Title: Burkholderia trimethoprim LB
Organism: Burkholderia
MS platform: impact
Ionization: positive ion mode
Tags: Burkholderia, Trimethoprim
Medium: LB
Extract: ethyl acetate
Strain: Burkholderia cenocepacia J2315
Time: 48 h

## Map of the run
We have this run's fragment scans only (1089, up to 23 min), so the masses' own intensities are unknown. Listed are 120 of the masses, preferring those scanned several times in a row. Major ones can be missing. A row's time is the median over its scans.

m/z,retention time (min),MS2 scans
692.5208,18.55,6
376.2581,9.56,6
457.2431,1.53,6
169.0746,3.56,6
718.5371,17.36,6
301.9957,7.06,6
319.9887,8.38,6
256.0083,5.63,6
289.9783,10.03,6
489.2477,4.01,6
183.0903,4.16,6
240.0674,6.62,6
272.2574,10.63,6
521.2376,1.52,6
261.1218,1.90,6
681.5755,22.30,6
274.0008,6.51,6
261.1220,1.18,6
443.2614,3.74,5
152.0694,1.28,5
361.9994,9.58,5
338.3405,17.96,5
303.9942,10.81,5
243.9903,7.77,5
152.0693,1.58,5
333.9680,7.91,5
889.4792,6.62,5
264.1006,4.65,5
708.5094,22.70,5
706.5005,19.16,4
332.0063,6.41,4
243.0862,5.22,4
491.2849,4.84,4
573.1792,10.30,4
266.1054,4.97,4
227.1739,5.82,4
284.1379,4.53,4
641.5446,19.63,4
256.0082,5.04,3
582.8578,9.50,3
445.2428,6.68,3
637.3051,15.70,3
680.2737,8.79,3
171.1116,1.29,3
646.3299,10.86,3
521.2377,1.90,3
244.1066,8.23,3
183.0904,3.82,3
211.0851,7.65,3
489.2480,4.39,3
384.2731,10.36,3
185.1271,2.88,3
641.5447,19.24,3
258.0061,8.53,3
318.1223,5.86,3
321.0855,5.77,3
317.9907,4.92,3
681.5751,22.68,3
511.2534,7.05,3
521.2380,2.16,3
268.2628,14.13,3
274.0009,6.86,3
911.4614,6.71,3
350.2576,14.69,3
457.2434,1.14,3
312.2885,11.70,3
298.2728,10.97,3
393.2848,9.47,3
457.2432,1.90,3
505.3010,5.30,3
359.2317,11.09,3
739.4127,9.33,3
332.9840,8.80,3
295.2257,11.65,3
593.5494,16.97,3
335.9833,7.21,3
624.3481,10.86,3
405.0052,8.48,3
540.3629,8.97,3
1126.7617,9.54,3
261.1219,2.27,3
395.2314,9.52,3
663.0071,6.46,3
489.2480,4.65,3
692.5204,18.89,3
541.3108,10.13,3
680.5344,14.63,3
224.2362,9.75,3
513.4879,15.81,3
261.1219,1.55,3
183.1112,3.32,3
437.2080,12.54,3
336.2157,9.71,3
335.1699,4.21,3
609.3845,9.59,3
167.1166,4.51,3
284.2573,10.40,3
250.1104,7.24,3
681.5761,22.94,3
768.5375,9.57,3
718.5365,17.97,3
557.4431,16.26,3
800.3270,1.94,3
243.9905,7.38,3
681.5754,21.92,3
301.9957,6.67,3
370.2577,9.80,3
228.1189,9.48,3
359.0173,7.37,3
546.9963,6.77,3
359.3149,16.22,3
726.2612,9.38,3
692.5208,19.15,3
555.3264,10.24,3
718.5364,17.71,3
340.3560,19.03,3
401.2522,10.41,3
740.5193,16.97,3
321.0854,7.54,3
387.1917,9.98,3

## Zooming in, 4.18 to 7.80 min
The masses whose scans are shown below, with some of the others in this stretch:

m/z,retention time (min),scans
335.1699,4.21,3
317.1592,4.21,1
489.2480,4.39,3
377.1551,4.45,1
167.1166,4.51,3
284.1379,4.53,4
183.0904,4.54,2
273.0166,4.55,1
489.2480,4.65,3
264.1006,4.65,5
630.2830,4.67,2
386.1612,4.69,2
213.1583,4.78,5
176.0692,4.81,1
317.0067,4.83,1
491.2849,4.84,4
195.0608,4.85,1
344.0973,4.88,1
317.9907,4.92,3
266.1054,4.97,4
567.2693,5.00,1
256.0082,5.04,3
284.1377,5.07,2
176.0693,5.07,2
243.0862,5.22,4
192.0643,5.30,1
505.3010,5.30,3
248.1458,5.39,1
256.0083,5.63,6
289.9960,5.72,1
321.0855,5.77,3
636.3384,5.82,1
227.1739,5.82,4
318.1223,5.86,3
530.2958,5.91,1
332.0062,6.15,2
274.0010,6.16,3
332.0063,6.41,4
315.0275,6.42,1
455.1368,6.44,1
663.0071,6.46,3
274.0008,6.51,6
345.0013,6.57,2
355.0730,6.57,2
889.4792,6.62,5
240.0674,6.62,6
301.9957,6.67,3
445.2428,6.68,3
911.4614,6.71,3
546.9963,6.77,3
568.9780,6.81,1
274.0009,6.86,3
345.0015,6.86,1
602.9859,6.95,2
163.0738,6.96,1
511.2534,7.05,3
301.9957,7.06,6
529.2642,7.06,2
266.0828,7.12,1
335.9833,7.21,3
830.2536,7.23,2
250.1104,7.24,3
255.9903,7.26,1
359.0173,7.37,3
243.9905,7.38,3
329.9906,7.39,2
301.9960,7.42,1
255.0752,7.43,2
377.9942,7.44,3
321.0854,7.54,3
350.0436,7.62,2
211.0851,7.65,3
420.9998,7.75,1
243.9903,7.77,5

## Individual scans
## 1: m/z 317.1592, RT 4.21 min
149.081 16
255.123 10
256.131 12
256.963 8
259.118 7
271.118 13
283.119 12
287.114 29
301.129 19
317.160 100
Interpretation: Ion C16H21N4O3+, likely [M+H]+ of C16H20N4O3; structure open. Estimated probability 0.94.
Assigned peaks:
317.160 = C16H21N4O3+ (precursor)
301.129 = C15H17N4O3+ loss of CH4
287.114 = C14H15N4O3+ loss of C2H6
283.119 = C15H15N4O2+
271.118 = C14H15N4O2+ loss of C2H6O
259.118 = C13H15N4O2+ loss of C3H6O
255.123 = C14H15N4O+ loss of C2H6O2
149.081 = C7H9N4+
Ranked candidates for C16H20N4O3 [M+H]+:
0.09 COc1cc(Cc2cnc(N)nc2N)c2c(c1OC)OC(C)C2
0.07 COc1cc(C=Cc2c(C)nc(N)nc2N)cc(OC)c1OC (in silico)
0.04 COc1cc(CC=Cc2cnc(N)nc2N)cc(OC)c1OC
0.04 CC=C(c1cc(OC)c(OC)c(OC)c1)c1cnc(N)nc1N
0.76 something else

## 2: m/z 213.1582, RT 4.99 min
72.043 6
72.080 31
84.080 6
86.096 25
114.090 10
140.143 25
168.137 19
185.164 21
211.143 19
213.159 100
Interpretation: The ion is C11H21N2O2+. Estimated probability 0.92.
Assigned peaks:
213.159 = C11H21N2O2+ (precursor)
185.164 = C10H21N2O+ loss of CO
168.137 = C10H18NO+ loss of CH3NO
140.143 = C9H18N+ loss of C2H3NO2
114.090 = C6H12NO+ loss of C5H9NO
86.096 = C5H12N+
84.080 = C5H10N+
72.080 = C4H10N+
72.043 = C3H6NO+

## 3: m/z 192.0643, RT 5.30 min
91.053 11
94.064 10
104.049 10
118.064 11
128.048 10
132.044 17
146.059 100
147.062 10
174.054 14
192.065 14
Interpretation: [M+H]+ of C10H9NO3. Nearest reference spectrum (2-oxo-2,3-dihydro-1H-indol-3-yl)acetic acid, O=C(O)CC1C(=O)Nc2ccccc21; the fit is partial, so an isomer is as likely.
Assigned peaks:
192.065 = C10H10NO3+ (precursor)
174.054 = C10H8NO2+ loss of H2O
146.059 = C9H8NO+ loss of CH2O2
132.044 = C8H6NO+ loss of C2H4O2
128.048 = C9H6N+ loss of CH2O2 + H2O
118.064 = C8H8N+ loss of C2H2O3
104.049 = C7H6N+ loss of C3H4O3
91.053 = C7H7+

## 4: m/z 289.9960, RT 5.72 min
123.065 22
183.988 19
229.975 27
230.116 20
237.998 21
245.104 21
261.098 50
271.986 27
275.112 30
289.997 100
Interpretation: Neutral losses: H2O to 271.986, C2H4O2 to 229.975.

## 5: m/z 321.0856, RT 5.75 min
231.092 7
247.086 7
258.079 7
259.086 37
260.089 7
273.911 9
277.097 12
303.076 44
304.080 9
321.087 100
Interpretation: Ion C18H13N2O4+, likely [M+H]+ of C18H12N2O4; structure open. Estimated probability 0.95.
Assigned peaks:
321.087 = C18H13N2O4+ (precursor)
303.076 = C18H11N2O3+ loss of H2O
277.097 = C17H13N2O2+ loss of CO2
259.086 = C17H11N2O+ loss of CH2O3
247.086 = C16H11N2O+ loss of C2H2O3
231.092 = C16H11N2+ loss of C2H2O4

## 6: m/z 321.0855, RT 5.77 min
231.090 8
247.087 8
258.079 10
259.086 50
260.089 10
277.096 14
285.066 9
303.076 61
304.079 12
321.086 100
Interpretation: Ion C18H13N2O4+, likely [M+H]+ of C18H12N2O4; structure open. Estimated probability 0.95.
Assigned peaks:
321.086 = C18H13N2O4+ (precursor)
303.076 = C18H11N2O3+ loss of H2O
277.096 = C17H13N2O2+ loss of CO2
259.086 = C17H11N2O+ loss of CH2O3
247.087 = C16H11N2O+ loss of C2H2O3
231.090 = C16H11N2+ loss of C2H2O4

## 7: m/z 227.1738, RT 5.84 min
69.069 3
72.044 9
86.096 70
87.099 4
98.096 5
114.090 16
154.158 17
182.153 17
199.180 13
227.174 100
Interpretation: The ion is C12H23N2O2+. Estimated probability 1.00.
Assigned peaks:
227.174 = C12H23N2O2+ (precursor)
199.180 = C11H23N2O+ loss of CO
182.153 = C11H20NO+ loss of CH3NO
154.158 = C10H20N+ loss of C2H3NO2
114.090 = C6H12NO+
98.096 = C6H12N+
86.096 = C5H12N+
72.044 = C3H6NO+
69.069 = C5H9+

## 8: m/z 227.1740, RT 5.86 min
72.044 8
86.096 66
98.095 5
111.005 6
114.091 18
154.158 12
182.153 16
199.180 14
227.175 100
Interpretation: The ion is C12H23N2O2+. Estimated probability 0.92.
Assigned peaks:
227.175 = C12H23N2O2+ (precursor)
199.180 = C11H23N2O+ loss of CO
182.153 = C11H20NO+ loss of CH3NO
154.158 = C10H20N+ loss of C2H3NO2
114.091 = C6H12NO+
98.095 = C6H12N+
86.096 = C5H12N+
72.044 = C3H6NO+

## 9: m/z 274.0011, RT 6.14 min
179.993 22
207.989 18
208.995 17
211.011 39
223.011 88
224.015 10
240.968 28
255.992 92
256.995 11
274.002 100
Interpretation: Ion C10H12NO2S3+, likely [M+H]+ of C10H11NO2S3; structure open. Estimated probability 0.91.
Assigned peaks:
274.002 = C10H12NO2S3+ (precursor)
255.992 = C10H10NOS3+ loss of H2O
179.993 = C8H6NS2+ loss of C2H6O2S

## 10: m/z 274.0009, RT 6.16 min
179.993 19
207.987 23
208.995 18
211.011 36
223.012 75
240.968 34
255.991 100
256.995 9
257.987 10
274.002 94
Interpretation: Ion C10H12NO2S3+, likely [M+H]+ of C10H11NO2S3; structure open. Estimated probability 0.91.
Assigned peaks:
274.002 = C10H12NO2S3+ (precursor)
255.991 = C10H10NOS3+ loss of H2O
207.987 = C9H6NOS2+
179.993 = C8H6NS2+ loss of C2H6O2S

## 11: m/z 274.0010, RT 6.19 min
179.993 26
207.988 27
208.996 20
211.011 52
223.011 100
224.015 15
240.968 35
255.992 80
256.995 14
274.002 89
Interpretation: Ion C10H12NO2S3+, likely [M+H]+ of C10H11NO2S3; structure open. Estimated probability 0.91.
Assigned peaks:
274.002 = C10H12NO2S3+ (precursor)
255.992 = C10H10NOS3+ loss of H2O
207.988 = C9H6NOS2+
179.993 = C8H6NS2+ loss of C2H6O2S

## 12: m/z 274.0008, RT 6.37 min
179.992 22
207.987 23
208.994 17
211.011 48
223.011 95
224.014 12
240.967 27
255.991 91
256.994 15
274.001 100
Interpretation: Ion C10H12NO2S3+, likely [M+H]+ of C10H11NO2S3; structure open. Estimated probability 0.92.
Assigned peaks:
274.001 = C10H12NO2S3+ (precursor)
255.991 = C10H10NOS3+ loss of H2O
207.987 = C9H6NOS2+
179.992 = C8H6NS2+ loss of C2H6O2S

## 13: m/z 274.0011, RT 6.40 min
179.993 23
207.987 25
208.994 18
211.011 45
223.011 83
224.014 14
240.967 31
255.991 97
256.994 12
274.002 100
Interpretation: Ion C10H12NO2S3+, likely [M+H]+ of C10H11NO2S3; structure open. Estimated probability 0.92.
Assigned peaks:
274.002 = C10H12NO2S3+ (precursor)
255.991 = C10H10NOS3+ loss of H2O
207.987 = C9H6NOS2+
179.993 = C8H6NS2+ loss of C2H6O2S

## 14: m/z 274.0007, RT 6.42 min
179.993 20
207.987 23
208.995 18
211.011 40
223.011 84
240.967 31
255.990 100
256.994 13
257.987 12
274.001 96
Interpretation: Ion C10H12NO2S3+, likely [M+H]+ of C10H11NO2S3; structure open. Estimated probability 0.92.
Assigned peaks:
274.001 = C10H12NO2S3+ (precursor)
255.990 = C10H10NOS3+ loss of H2O
207.987 = C9H6NOS2+
179.993 = C8H6NS2+ loss of C2H6O2S

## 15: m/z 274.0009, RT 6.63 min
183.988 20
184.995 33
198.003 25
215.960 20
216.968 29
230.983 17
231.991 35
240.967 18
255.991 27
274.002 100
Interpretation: [M+H]+ of 7-hydroxy-5,8-bis(methylsulanyl)-4H-1,4-benzothiazin-3-one (C10H11NO2S3); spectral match. CSc1cc(O)c(SC)c2c1NC(=O)CS2.
Assigned peaks:
274.002 = C10H12NO2S3+ (precursor)
255.991 = C10H10NOS3+ loss of H2O
231.991 = C8H10NOS3+ loss of C2H2O
215.960 = C7H6NOS3+ loss of C3H6O
198.003 = C8H8NOS2+ loss of C2H4OS
183.988 = C7H6NOS2+ loss of C3H6OS

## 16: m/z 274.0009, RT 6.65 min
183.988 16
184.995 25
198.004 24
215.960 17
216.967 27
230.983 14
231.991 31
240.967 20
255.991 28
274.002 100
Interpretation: [M+H]+ of 7-hydroxy-5,8-bis(methylsulanyl)-4H-1,4-benzothiazin-3-one (C10H11NO2S3); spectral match. Oc1cc(SC)c2c(c1SC)SCC(=O)N2.
Assigned peaks:
274.002 = C10H12NO2S3+ (precursor)
255.991 = C10H10NOS3+ loss of H2O
231.991 = C8H10NOS3+ loss of C2H2O
215.960 = C7H6NOS3+ loss of C3H6O
198.004 = C8H8NOS2+ loss of C2H4OS
183.988 = C7H6NOS2+ loss of C3H6OS

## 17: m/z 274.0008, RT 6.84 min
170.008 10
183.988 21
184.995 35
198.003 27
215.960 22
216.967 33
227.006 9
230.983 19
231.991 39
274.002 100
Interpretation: The ion is C10H12NO2S3+. Estimated probability 1.00.
Assigned peaks:
274.002 = C10H12NO2S3+ (precursor)
231.991 = C8H10NOS3+ loss of C2H2O
215.960 = C7H6NOS3+ loss of C3H6O
198.003 = C8H8NOS2+ loss of C2H4OS
183.988 = C7H6NOS2+ loss of C3H6OS
170.008 = C7H8NS2+

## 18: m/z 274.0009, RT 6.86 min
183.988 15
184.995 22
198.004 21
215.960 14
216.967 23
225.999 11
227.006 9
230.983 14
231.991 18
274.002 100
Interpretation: C10H11NO2S3, [M+H]+: 7-hydroxy-5,8-bis(methylsulanyl)-4H-1,4-benzothiazin-3-one or an isomer (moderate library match). CSc1cc(O)c(SC)c2c1NC(=O)CS2.
Assigned peaks:
274.002 = C10H12NO2S3+ (precursor)
231.991 = C8H10NOS3+ loss of C2H2O
225.999 = C9H8NO2S2+ loss of CH4S
215.960 = C7H6NOS3+ loss of C3H6O
198.004 = C8H8NOS2+ loss of C2H4OS
183.988 = C7H6NOS2+ loss of C3H6OS

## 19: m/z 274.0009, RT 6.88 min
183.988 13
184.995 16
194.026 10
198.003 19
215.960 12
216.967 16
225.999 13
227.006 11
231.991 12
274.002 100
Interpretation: C10H11NO2S3, [M+H]+: 7-hydroxy-5,8-bis(methylsulanyl)-4H-1,4-benzothiazin-3-one or an isomer (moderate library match). CSc1cc(O)c(SC)c2c1NC(=O)CS2.
Assigned peaks:
274.002 = C10H12NO2S3+ (precursor)
231.991 = C8H10NOS3+ loss of C2H2O
225.999 = C9H8NO2S2+ loss of CH4S
215.960 = C7H6NOS3+ loss of C3H6O
198.003 = C8H8NOS2+ loss of C2H4OS
194.026 = C9H8NO2S+ loss of CH4S2
183.988 = C7H6NOS2+ loss of C3H6OS

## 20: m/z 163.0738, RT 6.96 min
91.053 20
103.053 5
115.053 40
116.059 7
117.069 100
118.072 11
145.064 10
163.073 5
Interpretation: Ion C10H11O2+, likely [M+H]+ of C10H10O2; structure open. Estimated probability 0.96.
Assigned peaks:
163.073 = C10H11O2+ (precursor)
145.064 = C10H9O+ loss of H2O
117.069 = C9H9+ loss of CH2O2
115.053 = C9H7+ loss of CH4O2
103.053 = C8H7+ loss of C2H4O2
91.053 = C7H7+ loss of C3H4O2

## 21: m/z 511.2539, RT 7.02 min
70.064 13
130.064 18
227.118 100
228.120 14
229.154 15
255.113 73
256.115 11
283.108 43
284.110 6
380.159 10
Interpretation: Ion C27H35N4O6+, likely [M+H]+ of C27H34N4O6; structure open. Estimated probability 0.97.
Assigned peaks:
283.108 = C16H15N2O3+
229.154 = C11H21N2O3+
227.118 = C14H15N2O+
130.064 = C9H8N+
70.064 = C4H8N+

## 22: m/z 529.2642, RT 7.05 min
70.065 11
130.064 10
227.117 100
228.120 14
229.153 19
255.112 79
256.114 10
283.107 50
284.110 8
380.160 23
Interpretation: The ion is C27H37N4O7+. This ion alone may not settle the call. Estimated probability 0.94.
Assigned peaks:
283.107 = C16H15N2O3+
255.112 = C15H15N2O2+
229.153 = C11H21N2O3+
227.117 = C14H15N2O+
130.064 = C9H8N+
70.065 = C4H8N+

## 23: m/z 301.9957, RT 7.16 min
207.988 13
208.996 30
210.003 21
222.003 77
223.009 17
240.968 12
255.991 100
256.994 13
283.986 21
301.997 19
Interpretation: Ion C11H12NO3S3+, likely [M+H]+ of C11H11NO3S3; structure open. Estimated probability 0.98.
Assigned peaks:
301.997 = C11H12NO3S3+ (precursor)
283.986 = C11H10NO2S3+ loss of H2O
255.991 = C10H10NOS3+ loss of CH2O2
222.003 = C10H8NOS2+ loss of CH4O2S
210.003 = C9H8NOS2+ loss of C2H4O2S
207.988 = C9H6NOS2+ loss of C2H6O2S

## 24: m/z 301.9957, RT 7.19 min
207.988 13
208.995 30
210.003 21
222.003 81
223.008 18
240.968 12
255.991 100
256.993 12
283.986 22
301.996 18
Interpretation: Ion C11H12NO3S3+, likely [M+H]+ of C11H11NO3S3; structure open. Estimated probability 0.98.
Assigned peaks:
301.996 = C11H12NO3S3+ (precursor)
283.986 = C11H10NO2S3+ loss of H2O
255.991 = C10H10NOS3+ loss of CH2O2
222.003 = C10H8NOS2+ loss of CH4O2S
210.003 = C9H8NOS2+ loss of C2H4O2S
207.988 = C9H6NOS2+ loss of C2H6O2S

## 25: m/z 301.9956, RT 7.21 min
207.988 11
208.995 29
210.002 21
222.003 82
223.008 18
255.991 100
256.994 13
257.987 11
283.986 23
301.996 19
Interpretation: Ion C11H12NO3S3+, likely [M+H]+ of C11H11NO3S3; structure open. Estimated probability 0.98.
Assigned peaks:
301.996 = C11H12NO3S3+ (precursor)
283.986 = C11H10NO2S3+ loss of H2O
255.991 = C10H10NOS3+ loss of CH2O2
222.003 = C10H8NOS2+ loss of CH4O2S
210.002 = C9H8NOS2+ loss of C2H4O2S
207.988 = C9H6NOS2+ loss of C2H6O2S

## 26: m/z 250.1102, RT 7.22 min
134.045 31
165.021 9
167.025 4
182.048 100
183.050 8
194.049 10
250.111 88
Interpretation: Ion C11H16N5S+, likely [M+H]+ of C11H15N5S; structure open. Estimated probability 0.98.
Assigned peaks:
250.111 = C11H16N5S+ (precursor)
194.049 = C7H8N5S+ loss of C4H8
182.048 = C6H8N5S+ loss of C5H8
165.021 = C6H5N4S+ loss of C5H11N
134.045 = C5H4N5+
Ranked candidates for C11H15N5S [M+H]+:
0.34 N-(3-methylbut-2-enyl)-2-methylsulfanyl-7H-purin-6-amine, CSc1nc(NCC=C(C)C)c2[nH]cnc2n1
0.66 something else

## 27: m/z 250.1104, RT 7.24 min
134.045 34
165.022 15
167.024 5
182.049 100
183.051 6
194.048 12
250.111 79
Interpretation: Ion C11H16N5S+, likely [M+H]+ of C11H15N5S; structure open. Estimated probability 0.98.
Assigned peaks:
250.111 = C11H16N5S+ (precursor)
194.048 = C7H8N5S+ loss of C4H8
182.049 = C6H8N5S+ loss of C5H8
165.022 = C6H5N4S+ loss of C5H11N
134.045 = C5H4N5+
Ranked candidates for C11H15N5S [M+H]+:
0.34 N-(3-methylbut-2-enyl)-2-methylsulfanyl-7H-purin-6-amine, CSc1nc(NCC=C(C)C)c2[nH]cnc2n1
0.66 something else

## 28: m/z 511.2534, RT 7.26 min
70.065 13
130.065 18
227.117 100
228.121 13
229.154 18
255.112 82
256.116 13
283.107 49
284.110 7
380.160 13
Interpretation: Ion C27H35N4O6+, likely [M+H]+ of C27H34N4O6; structure open. Estimated probability 0.97.
Assigned peaks:
283.107 = C16H15N2O3+
255.112 = C15H15N2O2+
229.154 = C11H21N2O3+
227.117 = C14H15N2O+
130.065 = C9H8N+
70.065 = C4H8N+

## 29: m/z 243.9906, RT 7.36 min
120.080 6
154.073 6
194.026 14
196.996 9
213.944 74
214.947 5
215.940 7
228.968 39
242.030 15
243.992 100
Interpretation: Ion C9H10NOS3+, likely [M+H]+ of C9H9NOS3; structure open. Estimated probability 0.97.
Assigned peaks:
243.992 = C9H10NOS3+ (precursor)
213.944 = C7H4NOS3+ loss of C2H6
120.080 = C8H10N+
Ranked candidates for C9H9NOS3 [M+H]+:
0.08 CSc1nc2ccc(O)c(SC)c2s1 (in silico)
0.05 CSc1cc(O)c2nc(SC)sc2c1 (in silico)
0.03 CSc1nc2c(SC)cc(O)cc2s1 (in silico)
0.84 something else

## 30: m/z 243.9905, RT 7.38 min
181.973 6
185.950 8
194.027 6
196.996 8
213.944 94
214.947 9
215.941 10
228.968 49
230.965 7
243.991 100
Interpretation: Ion C9H10NOS3+, likely [M+H]+ of C9H9NOS3; structure open. Estimated probability 0.99.
Assigned peaks:
243.991 = C9H10NOS3+ (precursor)
213.944 = C7H4NOS3+ loss of C2H6
185.950 = C6H4NS3+ loss of C3H6O
181.973 = C7H4NOS2+ loss of C2H6S
Ranked candidates for C9H9NOS3 [M+H]+:
0.08 CSc1nc2ccc(O)c(SC)c2s1 (in silico)
0.05 CSc1cc(O)c2nc(SC)sc2c1 (in silico)
0.03 CSc1nc2c(SC)cc(O)cc2s1 (in silico)
0.84 something else

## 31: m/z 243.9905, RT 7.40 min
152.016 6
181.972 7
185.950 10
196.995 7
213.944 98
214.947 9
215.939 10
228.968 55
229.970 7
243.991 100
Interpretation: Ion C9H10NOS3+, likely [M+H]+ of C9H9NOS3; structure open. Estimated probability 0.99.
Assigned peaks:
243.991 = C9H10NOS3+ (precursor)
213.944 = C7H4NOS3+ loss of C2H6
185.950 = C6H4NS3+ loss of C3H6O
181.972 = C7H4NOS2+ loss of C2H6S
152.016 = C7H6NOS+ loss of C2H4S2
Ranked candidates for C9H9NOS3 [M+H]+:
0.08 CSc1nc2ccc(O)c(SC)c2s1 (in silico)
0.05 CSc1cc(O)c2nc(SC)sc2c1 (in silico)
0.03 CSc1nc2c(SC)cc(O)cc2s1 (in silico)
0.84 something else

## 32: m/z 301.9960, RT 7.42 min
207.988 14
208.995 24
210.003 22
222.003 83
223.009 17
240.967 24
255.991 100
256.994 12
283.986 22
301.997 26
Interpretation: Ion C11H12NO3S3+, likely [M+H]+ of C11H11NO3S3; structure open. Estimated probability 0.98.
Assigned peaks:
301.997 = C11H12NO3S3+ (precursor)
283.986 = C11H10NO2S3+ loss of H2O
255.991 = C10H10NOS3+ loss of CH2O2
222.003 = C10H8NOS2+ loss of CH4O2S
210.003 = C9H8NOS2+ loss of C2H4O2S

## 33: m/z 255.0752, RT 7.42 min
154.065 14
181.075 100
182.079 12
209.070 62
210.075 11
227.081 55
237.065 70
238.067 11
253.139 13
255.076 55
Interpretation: Ion C14H11N2O3+, likely [M+H]+ of C14H10N2O3; structure open. Estimated probability 0.97.
Assigned peaks:
255.076 = C14H11N2O3+ (precursor)
237.065 = C14H9N2O2+ loss of H2O
227.081 = C13H11N2O2+ loss of CO
209.070 = C13H9N2O+ loss of CH2O2
181.075 = C12H9N2+ loss of C2H2O3
154.065 = C11H8N+
Ranked candidates for C14H10N2O3 [M+H]+:
0.15 9H-Pyrido(3,4-b)indole-3-carboxylic acid, 1-acetyl-, CC(=O)c1nc(C(=O)O)cc2c1[nH]c1ccccc12
0.10 O=C(O)c1cc2c([nH]c3ccccc32)c(C=CO)n1 (in silico)
0.75 something else

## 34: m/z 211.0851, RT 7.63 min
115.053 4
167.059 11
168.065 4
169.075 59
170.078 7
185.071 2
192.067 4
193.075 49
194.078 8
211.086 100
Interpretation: Level 2: 1-acetyl beta carboline | C13H10N2O | [M+H]+ | CC(=O)c1nccc2c1[nH]c1ccccc12.
Assigned peaks:
211.086 = C13H11N2O+ (precursor)
193.075 = C13H9N2+ loss of H2O
185.071 = C11H9N2O+ loss of C2H2
169.075 = C11H9N2+ loss of C2H2O
167.059 = C11H7N2+ loss of C2H4O

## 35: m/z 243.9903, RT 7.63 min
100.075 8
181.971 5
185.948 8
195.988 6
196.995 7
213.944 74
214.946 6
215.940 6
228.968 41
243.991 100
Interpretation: Ion C9H10NOS3+, likely [M+H]+ of C9H9NOS3; structure open. Estimated probability 0.99.
Assigned peaks:
243.991 = C9H10NOS3+ (precursor)
213.944 = C7H4NOS3+ loss of C2H6
195.988 = C8H6NOS2+ loss of CH4S
185.948 = C6H4NS3+ loss of C3H6O
181.971 = C7H4NOS2+ loss of C2H6S
Ranked candidates for C9H9NOS3 [M+H]+:
0.08 CSc1nc2ccc(O)c(SC)c2s1 (in silico)
0.05 CSc1cc(O)c2nc(SC)sc2c1 (in silico)
0.03 CSc1nc2c(SC)cc(O)cc2s1 (in silico)
0.84 something else

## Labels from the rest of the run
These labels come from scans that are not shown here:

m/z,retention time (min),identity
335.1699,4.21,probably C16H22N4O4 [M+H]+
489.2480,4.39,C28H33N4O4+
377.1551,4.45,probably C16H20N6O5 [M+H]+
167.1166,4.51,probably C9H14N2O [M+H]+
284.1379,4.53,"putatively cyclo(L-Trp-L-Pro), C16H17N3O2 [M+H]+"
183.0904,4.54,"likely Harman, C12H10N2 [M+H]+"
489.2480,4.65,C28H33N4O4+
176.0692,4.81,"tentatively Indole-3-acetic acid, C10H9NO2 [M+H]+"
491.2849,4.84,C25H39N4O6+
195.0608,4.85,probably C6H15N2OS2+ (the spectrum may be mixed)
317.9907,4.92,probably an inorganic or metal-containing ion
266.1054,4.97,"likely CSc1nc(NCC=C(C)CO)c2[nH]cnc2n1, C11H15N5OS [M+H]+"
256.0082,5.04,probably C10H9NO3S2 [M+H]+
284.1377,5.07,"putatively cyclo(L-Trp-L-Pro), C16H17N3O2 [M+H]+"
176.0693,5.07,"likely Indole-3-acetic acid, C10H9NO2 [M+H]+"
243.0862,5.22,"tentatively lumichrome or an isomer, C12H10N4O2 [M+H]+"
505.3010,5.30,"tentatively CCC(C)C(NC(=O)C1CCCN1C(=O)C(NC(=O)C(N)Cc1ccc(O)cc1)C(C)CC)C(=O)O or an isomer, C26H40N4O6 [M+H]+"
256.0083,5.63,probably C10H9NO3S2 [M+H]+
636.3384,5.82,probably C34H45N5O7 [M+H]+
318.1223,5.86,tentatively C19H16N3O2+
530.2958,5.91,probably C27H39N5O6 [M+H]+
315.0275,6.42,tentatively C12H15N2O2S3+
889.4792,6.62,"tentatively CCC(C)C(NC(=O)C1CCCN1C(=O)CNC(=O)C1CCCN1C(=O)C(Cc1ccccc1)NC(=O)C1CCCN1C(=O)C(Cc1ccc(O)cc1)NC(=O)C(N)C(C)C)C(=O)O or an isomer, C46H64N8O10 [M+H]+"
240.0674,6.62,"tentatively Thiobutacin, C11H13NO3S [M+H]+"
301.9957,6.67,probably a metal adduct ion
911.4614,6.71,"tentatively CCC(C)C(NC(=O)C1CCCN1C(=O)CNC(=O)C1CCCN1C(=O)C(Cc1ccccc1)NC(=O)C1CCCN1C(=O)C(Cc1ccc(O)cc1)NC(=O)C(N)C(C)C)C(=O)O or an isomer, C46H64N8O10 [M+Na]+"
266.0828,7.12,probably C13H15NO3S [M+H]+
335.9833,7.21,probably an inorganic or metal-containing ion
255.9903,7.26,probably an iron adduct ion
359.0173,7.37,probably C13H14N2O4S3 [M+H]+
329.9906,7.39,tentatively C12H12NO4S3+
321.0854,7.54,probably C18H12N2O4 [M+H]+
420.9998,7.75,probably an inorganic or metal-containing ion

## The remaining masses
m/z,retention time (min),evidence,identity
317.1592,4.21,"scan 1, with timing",probably [M+H-H2O]+ of the molecule that gives 335.1699 (C16H22N4O4)
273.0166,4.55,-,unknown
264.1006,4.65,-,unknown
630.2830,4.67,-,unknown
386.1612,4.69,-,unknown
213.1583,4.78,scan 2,C11H21N2O2+
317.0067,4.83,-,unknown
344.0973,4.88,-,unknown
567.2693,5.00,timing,probably [2M+H]+ of the molecule that gives 284.1377 (putatively cyclo(L-Trp-L-Pro))
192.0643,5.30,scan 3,"tentatively (2-oxo-2,3-dihydro-1H-indol-3-yl)acetic acid or an isomer, C10H9NO3 [M+H]+"
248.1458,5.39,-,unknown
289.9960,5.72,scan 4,unknown
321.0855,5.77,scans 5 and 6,probably C18H12N2O4 [M+H]+
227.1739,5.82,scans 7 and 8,C12H23N2O2+
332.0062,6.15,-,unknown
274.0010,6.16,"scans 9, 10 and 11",probably C10H11NO2S3 [M+H]+
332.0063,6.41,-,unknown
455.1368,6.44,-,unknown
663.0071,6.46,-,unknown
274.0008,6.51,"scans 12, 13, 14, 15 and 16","putatively 7-hydroxy-5,8-bis(methylsulanyl)-4H-1,4-benzothiazin-3-one, C10H11NO2S3 [M+H]+"
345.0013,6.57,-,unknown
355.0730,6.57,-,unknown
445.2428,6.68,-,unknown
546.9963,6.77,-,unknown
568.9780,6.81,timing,probably [2M+Na]+ of the molecule that gives 274.0009 (C10H11NO2S3)
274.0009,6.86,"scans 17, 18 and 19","tentatively 7-hydroxy-5,8-bis(methylsulanyl)-4H-1,4-benzothiazin-3-one or an isomer, C10H11NO2S3 [M+H]+"
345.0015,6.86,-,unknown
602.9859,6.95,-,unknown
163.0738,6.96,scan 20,probably C10H10O2 [M+H]+
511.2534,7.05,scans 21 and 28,probably C27H34N4O6 [M+H]+
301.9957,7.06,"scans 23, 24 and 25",probably C11H11NO3S3 [M+H]+
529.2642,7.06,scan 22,probably C27H37N4O7+
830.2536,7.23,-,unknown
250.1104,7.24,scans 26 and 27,probably C11H15N5S [M+H]+
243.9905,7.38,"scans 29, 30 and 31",probably C9H9NOS3 [M+H]+
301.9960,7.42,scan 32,probably C11H11NO3S3 [M+H]+
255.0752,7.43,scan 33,probably C14H10N2O3 [M+H]+
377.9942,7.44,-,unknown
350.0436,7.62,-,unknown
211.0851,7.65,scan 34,"putatively 1-acetyl beta carboline, C13H10N2O [M+H]+"
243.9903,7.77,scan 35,probably C9H9NOS3 [M+H]+

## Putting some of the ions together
- At 4.21 min, 2 masses probably come from one molecule, C16H22N4O4: 335.1699 [M+H]+ and 317.1592 [M+H-H2O]+.
- At 5.07 min, 2 masses probably come from one molecule, putatively cyclo(L-Trp-L-Pro) (C16H17N3O2): 284.1377 [M+H]+ and 567.2693 [2M+H]+.
- At 6.86 min, 2 masses probably come from one molecule, tentatively 7-hydroxy-5,8-bis(methylsulanyl)-4H-1,4-benzothiazin-3-one or an isomer (C10H11NO2S3): 274.0009 [M+H]+ and 568.9780 [2M+Na]+.